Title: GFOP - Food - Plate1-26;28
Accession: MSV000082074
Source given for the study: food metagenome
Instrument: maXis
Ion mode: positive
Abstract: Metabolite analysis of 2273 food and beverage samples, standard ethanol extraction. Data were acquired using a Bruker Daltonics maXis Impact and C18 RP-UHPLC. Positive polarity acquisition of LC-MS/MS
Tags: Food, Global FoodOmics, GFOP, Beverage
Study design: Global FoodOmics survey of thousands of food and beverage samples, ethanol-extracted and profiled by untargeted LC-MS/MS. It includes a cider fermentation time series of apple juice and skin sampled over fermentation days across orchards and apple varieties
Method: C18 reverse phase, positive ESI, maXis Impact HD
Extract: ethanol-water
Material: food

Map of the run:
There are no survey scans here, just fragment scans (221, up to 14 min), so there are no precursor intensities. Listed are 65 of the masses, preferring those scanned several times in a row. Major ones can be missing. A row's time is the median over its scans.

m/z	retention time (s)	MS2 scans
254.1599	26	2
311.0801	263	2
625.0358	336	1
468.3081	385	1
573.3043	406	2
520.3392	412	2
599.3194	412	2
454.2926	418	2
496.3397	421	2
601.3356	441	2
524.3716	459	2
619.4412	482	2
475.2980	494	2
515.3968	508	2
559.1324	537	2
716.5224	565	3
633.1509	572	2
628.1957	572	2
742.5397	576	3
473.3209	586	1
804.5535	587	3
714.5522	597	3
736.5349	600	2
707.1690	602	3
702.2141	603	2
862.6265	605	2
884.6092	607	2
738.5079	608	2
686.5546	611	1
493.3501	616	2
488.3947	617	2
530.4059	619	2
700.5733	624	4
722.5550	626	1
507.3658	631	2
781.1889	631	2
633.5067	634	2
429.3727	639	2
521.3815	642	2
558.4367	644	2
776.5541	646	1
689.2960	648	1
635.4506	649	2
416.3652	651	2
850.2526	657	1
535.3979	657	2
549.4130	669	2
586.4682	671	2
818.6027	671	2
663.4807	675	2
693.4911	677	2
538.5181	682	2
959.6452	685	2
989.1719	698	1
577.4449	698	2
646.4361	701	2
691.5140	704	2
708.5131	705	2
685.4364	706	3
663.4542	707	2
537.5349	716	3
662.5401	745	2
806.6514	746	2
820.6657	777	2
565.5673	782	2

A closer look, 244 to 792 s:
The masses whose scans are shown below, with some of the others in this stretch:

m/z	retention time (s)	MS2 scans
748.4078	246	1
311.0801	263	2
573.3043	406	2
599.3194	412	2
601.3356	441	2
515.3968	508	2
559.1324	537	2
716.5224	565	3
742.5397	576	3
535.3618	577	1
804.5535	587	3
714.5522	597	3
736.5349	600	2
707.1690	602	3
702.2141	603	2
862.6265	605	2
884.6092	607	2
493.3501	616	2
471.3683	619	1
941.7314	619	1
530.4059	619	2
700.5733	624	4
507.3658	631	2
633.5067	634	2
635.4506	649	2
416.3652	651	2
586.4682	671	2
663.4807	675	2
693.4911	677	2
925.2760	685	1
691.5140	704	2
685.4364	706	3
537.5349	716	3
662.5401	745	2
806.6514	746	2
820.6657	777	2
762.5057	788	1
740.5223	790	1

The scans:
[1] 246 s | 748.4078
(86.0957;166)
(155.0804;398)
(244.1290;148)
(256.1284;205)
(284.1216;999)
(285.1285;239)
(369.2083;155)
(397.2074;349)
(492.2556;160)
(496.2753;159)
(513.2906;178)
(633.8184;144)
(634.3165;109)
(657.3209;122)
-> By mass alone: 86.0957 C5H12N+. Commonly read as 86.0957 (leucine or isoleucine immonium), though other structures fit.

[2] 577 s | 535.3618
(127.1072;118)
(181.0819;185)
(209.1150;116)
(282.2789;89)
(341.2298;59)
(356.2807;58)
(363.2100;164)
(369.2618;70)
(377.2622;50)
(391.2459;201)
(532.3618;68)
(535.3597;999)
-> Ion formula probably C29H52NaO7+.
Peaks:
- 181.0819 C8H14NaO3+
- 377.2622 C21H38NaO4+
- 391.2459 C21H36NaO5+
- 535.3597 C29H52NaO7+ precursor

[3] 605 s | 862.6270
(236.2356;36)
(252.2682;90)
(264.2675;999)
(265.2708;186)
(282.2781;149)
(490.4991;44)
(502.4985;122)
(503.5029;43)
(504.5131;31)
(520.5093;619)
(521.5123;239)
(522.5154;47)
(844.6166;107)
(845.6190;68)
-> [M+H]+ of Hex2Cer 18:1;O2/16:0, C46H87NO13; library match, given at the level the spectrum supports. Class: dihexosylceramide.
Peaks:
- 252.2682 C17H34N+
- 264.2675 C18H34N+
- 282.2781 C18H36NO+
- 490.4991 C33H64NO+
- 502.4985 C34H64NO+
- 504.5131 C34H66NO+
- 520.5093 C34H66NO2+
- 844.6166 C46H86NO12+ (loss of H2O)

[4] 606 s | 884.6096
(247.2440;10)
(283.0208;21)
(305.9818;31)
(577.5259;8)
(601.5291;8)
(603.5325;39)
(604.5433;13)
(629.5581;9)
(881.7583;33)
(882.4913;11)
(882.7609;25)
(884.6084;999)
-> Appears at about the same time as scan 3, and the two masses fit one molecule, C46H87NO13, as [M+H]+ there and [M+Na]+ here. Tentatively the lipid Hex2Cer 34:1;O2 (C46H87NO13, [M+Na]+). This ion alone may not settle the call. Confidence 0.67.
Peaks:
- 305.9818 C7H7NaO12+•
- 577.5259 C39H70NaO+
- 601.5291 C43H69O+
- 604.5433 C39H72O4+•
- 884.6084 C46H87NNaO13+ precursor

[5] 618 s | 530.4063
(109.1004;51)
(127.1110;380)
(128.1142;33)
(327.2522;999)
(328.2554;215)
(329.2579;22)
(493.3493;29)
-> Ion C29H56NO7+, likely [M+NH4]+ of C29H52O7; structure open. Confidence 0.96. Likely class: Glycerolipids.
Peaks:
- 109.1004 C8H13+
- 127.1110 C8H15O+
- 327.2522 C19H35O4+

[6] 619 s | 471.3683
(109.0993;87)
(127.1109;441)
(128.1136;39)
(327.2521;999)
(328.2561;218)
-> Ion formula probably C27H51O6+.
Peaks:
- 127.1109 C8H15O+
- 327.2521 C19H35O4+

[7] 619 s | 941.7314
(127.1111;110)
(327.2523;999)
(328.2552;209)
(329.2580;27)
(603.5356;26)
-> Ion formula probably C53H102N2O9P+. Confidence 0.74.
Peaks:
- 127.1111 C8H15O+
- 327.2523 C19H35O4+

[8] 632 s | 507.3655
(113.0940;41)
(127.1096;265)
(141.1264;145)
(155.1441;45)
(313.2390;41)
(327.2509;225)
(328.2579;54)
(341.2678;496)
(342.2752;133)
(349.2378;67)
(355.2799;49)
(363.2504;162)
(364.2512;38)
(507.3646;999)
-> Ion formula probably C28H52NaO6+.
Peaks:
- 141.1264 C9H17O+
- 341.2678 C20H37O4+
- 355.2799 C19H40NaO4+
- 363.2504 C20H36NaO4+
- 507.3646 C28H52NaO6+ precursor

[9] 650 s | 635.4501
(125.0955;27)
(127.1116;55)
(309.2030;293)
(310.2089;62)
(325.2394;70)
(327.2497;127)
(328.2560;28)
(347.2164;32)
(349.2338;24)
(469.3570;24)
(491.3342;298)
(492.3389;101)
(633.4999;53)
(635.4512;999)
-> Ion formula probably C35H64NaO8+.
Peaks:
- 125.0955 C8H13O+
- 127.1116 C8H15O+
- 347.2164 C19H32NaO4+
- 491.3342 C27H48NaO6+
- 635.4512 C35H64NaO8+ precursor

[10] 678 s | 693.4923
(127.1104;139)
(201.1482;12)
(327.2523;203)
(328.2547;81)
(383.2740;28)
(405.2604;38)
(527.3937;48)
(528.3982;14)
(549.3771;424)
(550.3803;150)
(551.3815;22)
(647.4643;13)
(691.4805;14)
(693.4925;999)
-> Tentatively CCCCCCCC(=O)OCC(COCC(COC(=O)CCCCCCC)OC(=O)CCCCCCC)OC(=O)CCCCCCC (C38H70O9, [M+Na]+). Confidence 0.61. Likely class: Glycerolipids.
Chance of each structure for C38H70O9 [M+Na]+:
- CCCCCCCC(=O)OCC(COCC(COC(=O)CCCCCCC)OC(=O)CCCCCCC)OC(=O)CCCCCCC (61%)
- CCCCCCCC(=O)OCC(O)CC(CCCCCC)C(=O)OC(COC(=O)CCCCCCC)COC(=O)CCCCCCC (6%)
- something else (33%)
Peaks:
- 127.1104 C8H15O+
- 327.2523 C19H35O4+
- 383.2740 C20H40NaO5+
- 405.2604 C22H38NaO5+
- 527.3937 C30H55O7+
- 549.3771 C30H54NaO7+
- 693.4925 C38H70NaO9+ precursor

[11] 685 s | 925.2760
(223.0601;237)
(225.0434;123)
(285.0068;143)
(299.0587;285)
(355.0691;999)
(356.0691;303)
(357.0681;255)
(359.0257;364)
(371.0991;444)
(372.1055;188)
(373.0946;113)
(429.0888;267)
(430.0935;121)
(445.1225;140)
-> Reads as siloxane background ion. Confidence 0.95.

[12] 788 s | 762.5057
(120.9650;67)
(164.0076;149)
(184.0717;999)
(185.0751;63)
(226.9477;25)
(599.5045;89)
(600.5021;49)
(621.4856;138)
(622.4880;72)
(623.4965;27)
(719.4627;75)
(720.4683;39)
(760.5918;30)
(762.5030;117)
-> Ion formula probably C41H74NNaO8P+. Confidence 0.85. Likely class: Glycerophospholipids. A better scan would help confirm this.
Peaks:
- 164.0076 C2H8NNaO4P+
- 599.5045 C39H67O4+
- 622.4880 C35H70NNaO4P+
- 719.4627 C39H69NaO8P+ (loss of C2H5N)
- 762.5030 C41H74NNaO8P+ precursor

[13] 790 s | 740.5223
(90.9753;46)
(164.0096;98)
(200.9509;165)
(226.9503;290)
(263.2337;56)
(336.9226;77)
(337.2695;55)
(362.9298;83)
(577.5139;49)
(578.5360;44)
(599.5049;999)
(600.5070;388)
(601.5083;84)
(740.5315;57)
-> PE 36:4, C41H74NO8P, [M+H]+; phosphatidylethanolamine by its class-specific fragments.
Peaks:
- 164.0096 C4H7NO4P+
- 577.5139 C37H69O4+
- 599.5049 C39H67O4+

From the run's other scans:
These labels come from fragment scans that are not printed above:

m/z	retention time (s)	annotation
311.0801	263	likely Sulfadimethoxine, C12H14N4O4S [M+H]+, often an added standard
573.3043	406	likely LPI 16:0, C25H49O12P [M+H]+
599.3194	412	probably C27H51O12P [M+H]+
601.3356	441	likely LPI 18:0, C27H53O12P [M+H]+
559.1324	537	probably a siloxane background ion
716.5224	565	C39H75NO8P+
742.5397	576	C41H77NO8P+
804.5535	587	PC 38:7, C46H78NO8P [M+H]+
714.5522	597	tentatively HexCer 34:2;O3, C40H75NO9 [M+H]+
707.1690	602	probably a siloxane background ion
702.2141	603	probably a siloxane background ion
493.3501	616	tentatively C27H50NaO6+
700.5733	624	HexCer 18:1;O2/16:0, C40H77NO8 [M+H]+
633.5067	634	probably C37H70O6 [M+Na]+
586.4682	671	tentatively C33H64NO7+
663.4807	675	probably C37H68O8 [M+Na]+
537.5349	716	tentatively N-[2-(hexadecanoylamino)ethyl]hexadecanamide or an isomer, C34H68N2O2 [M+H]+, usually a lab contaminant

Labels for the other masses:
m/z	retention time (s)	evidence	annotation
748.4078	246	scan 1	no label
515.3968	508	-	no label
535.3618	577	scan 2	tentatively C29H52NaO7+
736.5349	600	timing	probably [M+Na]+ of the molecule that gives 714.5522 (tentatively HexCer 34:2;O3)
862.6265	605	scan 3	putatively Hex2Cer 18:1;O2/16:0, C46H87NO13 [M+H]+
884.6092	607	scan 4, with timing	probably [M+Na]+ of the molecule that gives 862.6265 (putatively Hex2Cer 18:1;O2/16:0)
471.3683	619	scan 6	tentatively C27H51O6+
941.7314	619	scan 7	tentatively C53H102N2O9P+
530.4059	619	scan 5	probably C29H52O7 [M+NH4]+
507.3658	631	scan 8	tentatively C28H52NaO6+
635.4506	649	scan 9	tentatively C35H64NaO8+
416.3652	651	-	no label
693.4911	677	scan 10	tentatively CCCCCCCC(=O)OCC(COCC(COC(=O)CCCCCCC)OC(=O)CCCCCCC)OC(=O)CCCCCCC, C38H70O9 [M+Na]+, usually a lab contaminant
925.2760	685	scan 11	probably a siloxane background ion
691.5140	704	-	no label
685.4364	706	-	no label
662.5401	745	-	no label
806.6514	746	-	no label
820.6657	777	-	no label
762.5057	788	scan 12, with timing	probably [M+Na]+ of the molecule that gives 740.5223 (PE 36:4)
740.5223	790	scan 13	PE 36:4, C41H74NO8P [M+H]+

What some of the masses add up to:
- At 597 s, 2 masses probably come from one molecule, tentatively HexCer 34:2;O3 (C40H75NO9): 714.5522 [M+H]+ and 736.5349 [M+Na]+.
- At 605 s, 2 masses probably come from one molecule, putatively Hex2Cer 18:1;O2/16:0 (C46H87NO13): 862.6265 [M+H]+ and 884.6092 [M+Na]+.
- At 790 s, 2 masses probably come from one molecule, PE 36:4 (C41H74NO8P): 740.5223 [M+H]+ and 762.5057 [M+Na]+.